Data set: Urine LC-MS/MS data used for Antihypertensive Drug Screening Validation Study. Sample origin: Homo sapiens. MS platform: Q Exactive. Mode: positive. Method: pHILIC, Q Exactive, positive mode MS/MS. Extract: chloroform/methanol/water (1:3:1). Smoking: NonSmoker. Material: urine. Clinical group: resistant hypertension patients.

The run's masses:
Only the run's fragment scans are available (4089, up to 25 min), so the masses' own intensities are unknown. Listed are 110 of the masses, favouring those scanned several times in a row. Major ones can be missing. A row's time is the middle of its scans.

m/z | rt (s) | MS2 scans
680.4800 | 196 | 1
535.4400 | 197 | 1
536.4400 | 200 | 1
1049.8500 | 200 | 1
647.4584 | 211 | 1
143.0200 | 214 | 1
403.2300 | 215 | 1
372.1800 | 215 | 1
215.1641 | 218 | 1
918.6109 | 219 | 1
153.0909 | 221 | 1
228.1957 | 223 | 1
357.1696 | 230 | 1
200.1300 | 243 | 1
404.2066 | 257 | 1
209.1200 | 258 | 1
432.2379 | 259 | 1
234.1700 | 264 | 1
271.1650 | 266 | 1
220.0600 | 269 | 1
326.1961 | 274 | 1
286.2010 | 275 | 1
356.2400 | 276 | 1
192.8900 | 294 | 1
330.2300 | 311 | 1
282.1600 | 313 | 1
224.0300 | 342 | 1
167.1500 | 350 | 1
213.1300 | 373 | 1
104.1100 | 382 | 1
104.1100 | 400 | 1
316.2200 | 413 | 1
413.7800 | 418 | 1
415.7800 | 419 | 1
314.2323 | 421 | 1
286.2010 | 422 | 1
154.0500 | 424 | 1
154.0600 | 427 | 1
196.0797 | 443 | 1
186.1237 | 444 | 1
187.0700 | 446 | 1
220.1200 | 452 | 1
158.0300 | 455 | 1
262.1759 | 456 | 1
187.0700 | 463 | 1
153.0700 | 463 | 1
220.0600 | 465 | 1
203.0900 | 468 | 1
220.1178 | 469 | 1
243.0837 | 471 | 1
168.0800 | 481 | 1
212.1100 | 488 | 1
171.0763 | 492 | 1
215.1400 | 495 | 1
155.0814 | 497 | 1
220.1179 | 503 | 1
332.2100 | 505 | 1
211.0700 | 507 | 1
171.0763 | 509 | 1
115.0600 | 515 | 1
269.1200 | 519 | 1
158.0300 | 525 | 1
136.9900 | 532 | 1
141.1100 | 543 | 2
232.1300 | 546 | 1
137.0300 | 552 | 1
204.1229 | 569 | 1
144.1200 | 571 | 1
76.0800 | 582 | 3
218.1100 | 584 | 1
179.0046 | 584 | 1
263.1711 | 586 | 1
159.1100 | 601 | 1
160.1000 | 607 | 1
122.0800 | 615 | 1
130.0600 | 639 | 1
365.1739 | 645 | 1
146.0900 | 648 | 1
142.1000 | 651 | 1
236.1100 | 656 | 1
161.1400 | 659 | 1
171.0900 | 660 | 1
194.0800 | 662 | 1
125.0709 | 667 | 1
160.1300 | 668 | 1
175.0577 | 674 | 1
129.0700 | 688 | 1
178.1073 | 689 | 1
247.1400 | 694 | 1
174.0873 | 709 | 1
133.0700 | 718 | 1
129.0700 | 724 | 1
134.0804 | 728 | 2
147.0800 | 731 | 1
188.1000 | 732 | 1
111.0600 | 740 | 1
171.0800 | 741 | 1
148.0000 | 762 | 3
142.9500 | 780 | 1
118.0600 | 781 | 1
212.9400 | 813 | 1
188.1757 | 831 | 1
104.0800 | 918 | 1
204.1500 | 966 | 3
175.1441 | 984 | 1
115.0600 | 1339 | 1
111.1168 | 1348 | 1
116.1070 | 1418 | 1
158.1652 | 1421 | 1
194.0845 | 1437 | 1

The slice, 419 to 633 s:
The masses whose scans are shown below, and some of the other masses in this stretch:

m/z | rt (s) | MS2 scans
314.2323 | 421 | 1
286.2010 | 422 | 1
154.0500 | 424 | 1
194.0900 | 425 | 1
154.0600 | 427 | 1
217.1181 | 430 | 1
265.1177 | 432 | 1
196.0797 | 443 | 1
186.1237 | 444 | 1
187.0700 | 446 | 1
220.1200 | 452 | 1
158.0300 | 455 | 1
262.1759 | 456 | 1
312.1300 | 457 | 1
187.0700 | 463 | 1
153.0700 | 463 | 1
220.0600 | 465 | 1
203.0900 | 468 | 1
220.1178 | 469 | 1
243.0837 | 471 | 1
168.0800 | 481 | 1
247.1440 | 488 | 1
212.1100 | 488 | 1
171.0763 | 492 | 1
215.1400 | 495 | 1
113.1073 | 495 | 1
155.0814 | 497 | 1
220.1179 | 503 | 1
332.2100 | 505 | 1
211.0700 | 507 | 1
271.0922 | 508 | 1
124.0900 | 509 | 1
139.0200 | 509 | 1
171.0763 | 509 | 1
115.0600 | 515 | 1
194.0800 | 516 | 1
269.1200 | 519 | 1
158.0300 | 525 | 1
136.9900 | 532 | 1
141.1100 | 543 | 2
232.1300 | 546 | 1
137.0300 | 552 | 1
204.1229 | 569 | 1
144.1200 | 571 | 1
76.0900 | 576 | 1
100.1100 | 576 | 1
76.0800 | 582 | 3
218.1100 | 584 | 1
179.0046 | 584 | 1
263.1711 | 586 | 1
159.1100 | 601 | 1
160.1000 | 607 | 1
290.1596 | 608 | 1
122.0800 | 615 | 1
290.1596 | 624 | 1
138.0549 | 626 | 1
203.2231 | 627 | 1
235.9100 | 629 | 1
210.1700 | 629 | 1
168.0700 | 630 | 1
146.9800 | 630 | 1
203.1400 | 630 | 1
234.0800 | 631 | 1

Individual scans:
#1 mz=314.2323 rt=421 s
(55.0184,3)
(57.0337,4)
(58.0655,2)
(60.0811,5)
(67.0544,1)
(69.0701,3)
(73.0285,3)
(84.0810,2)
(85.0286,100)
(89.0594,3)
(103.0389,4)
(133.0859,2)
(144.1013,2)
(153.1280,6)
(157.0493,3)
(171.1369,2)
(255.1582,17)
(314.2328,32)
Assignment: Fragments are those of a acylcarnitine. Mass fits CAR 10:1, C17H31NO4, as [M+H]+. The chain is known only by its carbons and double bonds.
Peak assignments: 57.0337 C3H5O+; 60.0811 C3H10N+; 85.0286 C4H5O2+; 103.0389 C4H7O3+; 153.1280 C10H17O+; 314.2328 C17H32NO4+ (precursor)

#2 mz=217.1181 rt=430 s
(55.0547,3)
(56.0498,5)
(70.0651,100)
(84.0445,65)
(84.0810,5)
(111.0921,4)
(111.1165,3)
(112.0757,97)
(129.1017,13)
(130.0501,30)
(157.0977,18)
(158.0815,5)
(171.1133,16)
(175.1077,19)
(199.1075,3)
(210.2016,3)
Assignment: Formula C9H16N2O4, ion [M+H]+. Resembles 2,5-Bis(acetylamino)pentanoic acid (CC(=O)NCCCC(NC(C)=O)C(=O)O) but not peak for peak; possibly an isomer.
Peak assignments: 56.0498 C3H6N+; 70.0651 C4H8N+; 84.0810 C5H10N+; 112.0757 C6H10NO+; 129.1017 C6H13N2O+ (C3H4O3 lost); 130.0501 C5H8NO3+ (C4H9NO lost); 157.0977 C7H13N2O2+ (C2H4O2 lost); 158.0815 C7H12NO3+ (C2H5NO lost); 171.1133 C8H15N2O2+ (CH2O2 lost); 175.1077 C7H15N2O3+ (C2H2O lost); 199.1075 C9H15N2O3+ (H2O lost)

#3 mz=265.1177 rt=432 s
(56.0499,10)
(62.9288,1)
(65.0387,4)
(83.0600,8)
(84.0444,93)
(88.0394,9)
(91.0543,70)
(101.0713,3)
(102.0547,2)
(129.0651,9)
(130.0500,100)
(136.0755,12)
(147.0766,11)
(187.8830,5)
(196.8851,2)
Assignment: Phenylacetylglutamine, C13H16N2O4, [M+H]+, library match (level 2). SMILES NC(=O)CCC(NC(=O)Cc1ccccc1)C(=O)O.
Peak assignments: 56.0499 C3H6N+; 65.0387 C5H5+; 83.0600 C4H7N2+; 84.0444 C4H6NO+; 91.0543 C7H7+ benzyl/tropylium; 101.0713 C4H9N2O+; 102.0547 C4H8NO2+; 129.0651 C5H9N2O2+; 130.0500 C5H8NO3+; 136.0755 C8H10NO+; 147.0766 C5H11N2O3+

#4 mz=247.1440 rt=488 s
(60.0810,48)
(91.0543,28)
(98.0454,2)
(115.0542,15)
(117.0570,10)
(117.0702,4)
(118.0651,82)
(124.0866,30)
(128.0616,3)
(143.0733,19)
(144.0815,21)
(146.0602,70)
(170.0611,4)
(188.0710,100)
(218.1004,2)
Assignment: Level 2: Hypaphorine | C14H18N2O2 | [M+H]+ | C[N+](C)(C)C(Cc1c[nH]c2ccccc12)C(=O)[O-]. (Carboxylic acids and derivatives).
Peak assignments: 60.0810 C3H10N+ protonated trimethylamine; 91.0543 C7H7+; 115.0542 C9H7+; 117.0570 C8H7N+•; 117.0702 C9H9+; 118.0651 C8H8N+; 143.0733 C10H9N+•; 144.0815 C10H10N+; 146.0602 C9H8NO+; 170.0611 C11H8NO+; 188.0710 C11H10NO2+ (C3H9N lost)

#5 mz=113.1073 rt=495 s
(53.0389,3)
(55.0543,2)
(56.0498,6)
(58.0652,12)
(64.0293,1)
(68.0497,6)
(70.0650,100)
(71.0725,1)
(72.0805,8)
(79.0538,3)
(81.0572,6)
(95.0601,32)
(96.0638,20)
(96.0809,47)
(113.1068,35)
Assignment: Small ions: 96.0809 C6H10N+, 72.0805 C4H10N+, 70.0650 C4H8N+, 68.0497 C4H6N+, 58.0652 C3H8N+, 56.0498 C3H6N+. Commonly read as 70.0650 (proline immonium), though other structures fit.

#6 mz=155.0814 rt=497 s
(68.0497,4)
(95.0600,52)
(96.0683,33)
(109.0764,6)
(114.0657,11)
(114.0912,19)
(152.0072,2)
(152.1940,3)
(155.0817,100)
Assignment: Small ions: 114.0657 C4H8N3O+, 109.0764 C6H9N2+, 95.0600 C5H7N2+, 68.0497 C4H6N+.

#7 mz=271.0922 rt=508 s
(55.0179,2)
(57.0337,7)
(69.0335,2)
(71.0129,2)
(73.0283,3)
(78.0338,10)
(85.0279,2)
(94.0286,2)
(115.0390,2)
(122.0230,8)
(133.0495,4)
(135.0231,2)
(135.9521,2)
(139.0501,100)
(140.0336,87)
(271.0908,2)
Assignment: Small ions: 139.0501 C6H7N2O2+, 78.0338 C5H4N+, 57.0337 C3H5O+.

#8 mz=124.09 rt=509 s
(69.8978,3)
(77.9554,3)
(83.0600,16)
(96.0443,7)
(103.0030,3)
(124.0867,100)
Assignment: No annotation.

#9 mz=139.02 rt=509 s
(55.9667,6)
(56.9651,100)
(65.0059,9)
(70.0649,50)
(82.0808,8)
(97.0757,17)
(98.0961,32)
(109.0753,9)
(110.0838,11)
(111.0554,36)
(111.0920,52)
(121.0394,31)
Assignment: No annotation.

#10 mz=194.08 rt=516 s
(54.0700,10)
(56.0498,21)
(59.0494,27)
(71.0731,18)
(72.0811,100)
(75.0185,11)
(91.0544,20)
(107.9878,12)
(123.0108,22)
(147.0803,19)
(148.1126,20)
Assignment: Small ions: 91.0544 C7H7+, 72.0811 C4H10N+, 59.0494 C3H7O+, 56.0498 C3H6N+. Commonly read as 91.0544 (benzyl or tropylium), though other structures fit.

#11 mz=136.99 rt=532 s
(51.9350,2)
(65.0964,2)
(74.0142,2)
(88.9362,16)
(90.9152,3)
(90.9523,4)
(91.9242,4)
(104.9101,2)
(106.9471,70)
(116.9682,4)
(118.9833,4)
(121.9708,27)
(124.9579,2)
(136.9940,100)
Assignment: Reads as inorganic or metal-containing ion. (p = 0.65)

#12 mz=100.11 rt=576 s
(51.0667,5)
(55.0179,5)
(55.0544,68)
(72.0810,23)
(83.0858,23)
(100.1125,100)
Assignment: Unassigned.

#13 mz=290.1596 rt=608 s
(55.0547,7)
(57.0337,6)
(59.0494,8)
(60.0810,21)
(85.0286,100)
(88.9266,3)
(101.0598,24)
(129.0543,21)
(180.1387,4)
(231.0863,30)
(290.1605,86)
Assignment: C13H23NO6, seen as [M+H]+: CAR 6:1;O2.
Peak assignments: 55.0547 C4H7+; 57.0337 C3H5O+; 59.0494 C3H7O+; 60.0810 C3H10N+; 85.0286 C4H5O2+; 101.0598 C5H9O2+; 129.0543 C6H9O3+; 231.0863 C10H15O6+ (C3H9N lost); 290.1605 C13H24NO6+ (precursor)

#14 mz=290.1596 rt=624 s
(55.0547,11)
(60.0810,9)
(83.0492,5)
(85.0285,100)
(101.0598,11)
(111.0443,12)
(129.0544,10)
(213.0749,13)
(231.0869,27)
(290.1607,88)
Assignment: [M+H]+ of CAR 6:1;O2, C13H23NO6; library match, given at the level the spectrum supports. Belongs to acylcarnitine.
Peak assignments: 55.0547 C4H7+; 60.0810 C3H10N+; 83.0492 C5H7O+; 85.0285 C4H5O2+; 101.0598 C5H9O2+; 111.0443 C6H7O2+; 129.0544 C6H9O3+; 213.0749 C10H13O5+; 231.0869 C10H15O6+ (C3H9N lost); 290.1607 C13H24NO6+ (precursor)

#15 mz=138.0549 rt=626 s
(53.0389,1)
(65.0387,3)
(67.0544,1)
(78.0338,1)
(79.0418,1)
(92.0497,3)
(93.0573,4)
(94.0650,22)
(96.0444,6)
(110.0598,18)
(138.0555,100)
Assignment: Neutral formula C7H7NO2 ([M+H]+); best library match Trigonelline, SMILES c1c(C(=O)[O-])ccc[n+]1C.
Peak assignments: 53.0389 C4H5+ (C3H3NO2 lost); 65.0387 C5H5+ (C2H3NO2 lost); 67.0544 C5H7+ (C2HNO2 lost); 78.0338 C5H4N+ (C2H4O2 lost); 92.0497 C6H6N+ (CH2O2 lost); 93.0573 C6H7N+•; 94.0650 C6H8N+ (CO2 lost); 96.0444 C5H6NO+ (C2H2O lost); 110.0598 C6H8NO+ (CO lost); 138.0555 C7H8NO2+ (precursor)

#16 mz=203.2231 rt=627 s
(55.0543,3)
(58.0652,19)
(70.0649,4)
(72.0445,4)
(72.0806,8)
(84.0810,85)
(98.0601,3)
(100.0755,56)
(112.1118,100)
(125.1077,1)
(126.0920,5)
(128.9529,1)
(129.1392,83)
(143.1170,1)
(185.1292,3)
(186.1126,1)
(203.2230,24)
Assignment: [M+H]+ of Spermine (C10H26N4); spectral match. NCCCNCCCCNCCCN Regioisomers cannot be ruled out by MS2.
Peak assignments: 58.0652 C3H8N+; 70.0649 C4H8N+; 72.0806 C4H10N+; 84.0810 C5H10N+; 129.1392 C7H17N2+ (C3H10N2 lost); 203.2230 C10H27N4+ (precursor)

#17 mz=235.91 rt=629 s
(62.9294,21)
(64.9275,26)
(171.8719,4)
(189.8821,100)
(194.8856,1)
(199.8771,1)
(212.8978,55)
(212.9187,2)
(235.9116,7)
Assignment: Reads as inorganic or metal-containing ion. (p = 0.80)

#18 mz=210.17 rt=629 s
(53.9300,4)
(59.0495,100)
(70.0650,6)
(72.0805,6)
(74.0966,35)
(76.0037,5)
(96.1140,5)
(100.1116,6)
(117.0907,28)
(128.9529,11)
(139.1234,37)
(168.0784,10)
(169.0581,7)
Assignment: Small ions: 139.1234 C8H15N2+, 74.0966 C4H12N+.

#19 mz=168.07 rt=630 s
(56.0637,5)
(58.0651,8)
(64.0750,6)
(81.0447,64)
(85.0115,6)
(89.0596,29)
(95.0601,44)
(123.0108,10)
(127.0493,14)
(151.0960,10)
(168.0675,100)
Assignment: Small ions: 95.0601 C5H7N2+, 89.0596 C4H9O2+, 58.0651 C3H8N+. Commonly read as 89.0596 (polyethylene glycol unit), though other structures fit.

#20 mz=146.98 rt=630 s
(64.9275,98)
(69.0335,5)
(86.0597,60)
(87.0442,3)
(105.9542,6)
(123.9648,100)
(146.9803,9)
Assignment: Reads as inorganic or metal-containing ion. This scan alone may not settle the call. (p = 0.78)

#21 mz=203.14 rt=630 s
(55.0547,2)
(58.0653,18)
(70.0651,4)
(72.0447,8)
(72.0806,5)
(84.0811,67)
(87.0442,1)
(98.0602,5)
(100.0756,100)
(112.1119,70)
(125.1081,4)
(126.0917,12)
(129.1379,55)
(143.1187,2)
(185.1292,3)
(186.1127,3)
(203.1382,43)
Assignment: Small ions: 126.0917 C7H12NO+, 112.1119 C7H14N+, 100.0756 C5H10NO+, 98.0602 C5H8NO+, 84.0811 C5H10N+, 72.0806 C4H10N+, 72.0447 C3H6NO+, 58.0653 C3H8N+. Commonly read as 84.0811 (lysine or pipecolate immonium), though other structures fit.

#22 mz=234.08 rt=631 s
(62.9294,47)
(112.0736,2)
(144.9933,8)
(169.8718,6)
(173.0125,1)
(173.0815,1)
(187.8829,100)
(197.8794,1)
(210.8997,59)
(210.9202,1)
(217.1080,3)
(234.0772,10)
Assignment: Reads as inorganic or metal-containing ion. (p = 0.80)

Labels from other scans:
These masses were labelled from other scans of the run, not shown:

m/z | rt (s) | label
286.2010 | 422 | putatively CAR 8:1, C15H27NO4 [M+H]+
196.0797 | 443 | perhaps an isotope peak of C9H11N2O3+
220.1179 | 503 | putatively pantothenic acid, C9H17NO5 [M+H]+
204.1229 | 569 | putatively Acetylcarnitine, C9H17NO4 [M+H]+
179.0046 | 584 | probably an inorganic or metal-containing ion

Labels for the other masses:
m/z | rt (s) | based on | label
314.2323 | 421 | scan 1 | CAR 10:1, C17H31NO4 [M+H]+
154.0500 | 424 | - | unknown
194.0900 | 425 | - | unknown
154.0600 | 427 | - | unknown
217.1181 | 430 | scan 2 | tentatively 2,5-Bis(acetylamino)pentanoic acid or an isomer, C9H16N2O4 [M+H]+
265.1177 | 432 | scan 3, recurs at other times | putatively Phenylacetylglutamine, C13H16N2O4 [M+H]+ (perhaps background, or a peak's tail)
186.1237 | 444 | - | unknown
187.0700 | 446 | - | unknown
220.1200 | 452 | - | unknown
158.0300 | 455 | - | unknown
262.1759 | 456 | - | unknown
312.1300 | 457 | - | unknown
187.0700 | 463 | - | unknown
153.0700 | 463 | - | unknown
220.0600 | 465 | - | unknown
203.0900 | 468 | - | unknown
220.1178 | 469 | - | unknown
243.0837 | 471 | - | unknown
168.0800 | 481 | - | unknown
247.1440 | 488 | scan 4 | putatively Hypaphorine, C14H18N2O2 [M+H]+
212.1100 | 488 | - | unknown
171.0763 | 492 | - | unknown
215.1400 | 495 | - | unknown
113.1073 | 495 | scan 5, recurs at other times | unknown (perhaps background, or a peak's tail)
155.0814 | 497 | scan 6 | unknown
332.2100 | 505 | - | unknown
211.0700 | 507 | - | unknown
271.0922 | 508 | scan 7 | unknown
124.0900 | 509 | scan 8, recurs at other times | unknown (perhaps background, or a peak's tail)
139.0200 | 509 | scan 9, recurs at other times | unknown (perhaps background, or a peak's tail)
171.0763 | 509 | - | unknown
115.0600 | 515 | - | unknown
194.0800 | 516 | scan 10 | unknown
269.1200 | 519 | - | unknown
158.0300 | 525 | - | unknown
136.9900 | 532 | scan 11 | probably an inorganic or metal-containing ion
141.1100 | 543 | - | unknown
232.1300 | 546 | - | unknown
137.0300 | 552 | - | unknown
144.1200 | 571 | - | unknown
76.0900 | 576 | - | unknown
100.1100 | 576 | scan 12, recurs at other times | unknown (perhaps background, or a peak's tail)
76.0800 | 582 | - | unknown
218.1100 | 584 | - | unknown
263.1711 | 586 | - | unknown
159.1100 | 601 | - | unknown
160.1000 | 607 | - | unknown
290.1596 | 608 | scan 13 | putatively CAR 6:1;O2, C13H23NO6 [M+H]+
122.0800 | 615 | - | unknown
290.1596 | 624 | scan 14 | putatively CAR 6:1;O2, C13H23NO6 [M+H]+
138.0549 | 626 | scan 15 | putatively Trigonelline, C7H7NO2 [M+H]+
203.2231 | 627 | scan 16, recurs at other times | putatively Spermine, C10H26N4 [M+H]+ (perhaps background, or a peak's tail)
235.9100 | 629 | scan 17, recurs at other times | probably an inorganic or metal-containing ion (perhaps background, or a peak's tail)
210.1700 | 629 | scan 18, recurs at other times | unknown (perhaps background, or a peak's tail)
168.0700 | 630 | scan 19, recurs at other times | unknown (perhaps background, or a peak's tail)
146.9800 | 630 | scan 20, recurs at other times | probably an inorganic or metal-containing ion (perhaps background, or a peak's tail)
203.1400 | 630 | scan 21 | unknown
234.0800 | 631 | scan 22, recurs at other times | probably an inorganic or metal-containing ion (perhaps background, or a peak's tail)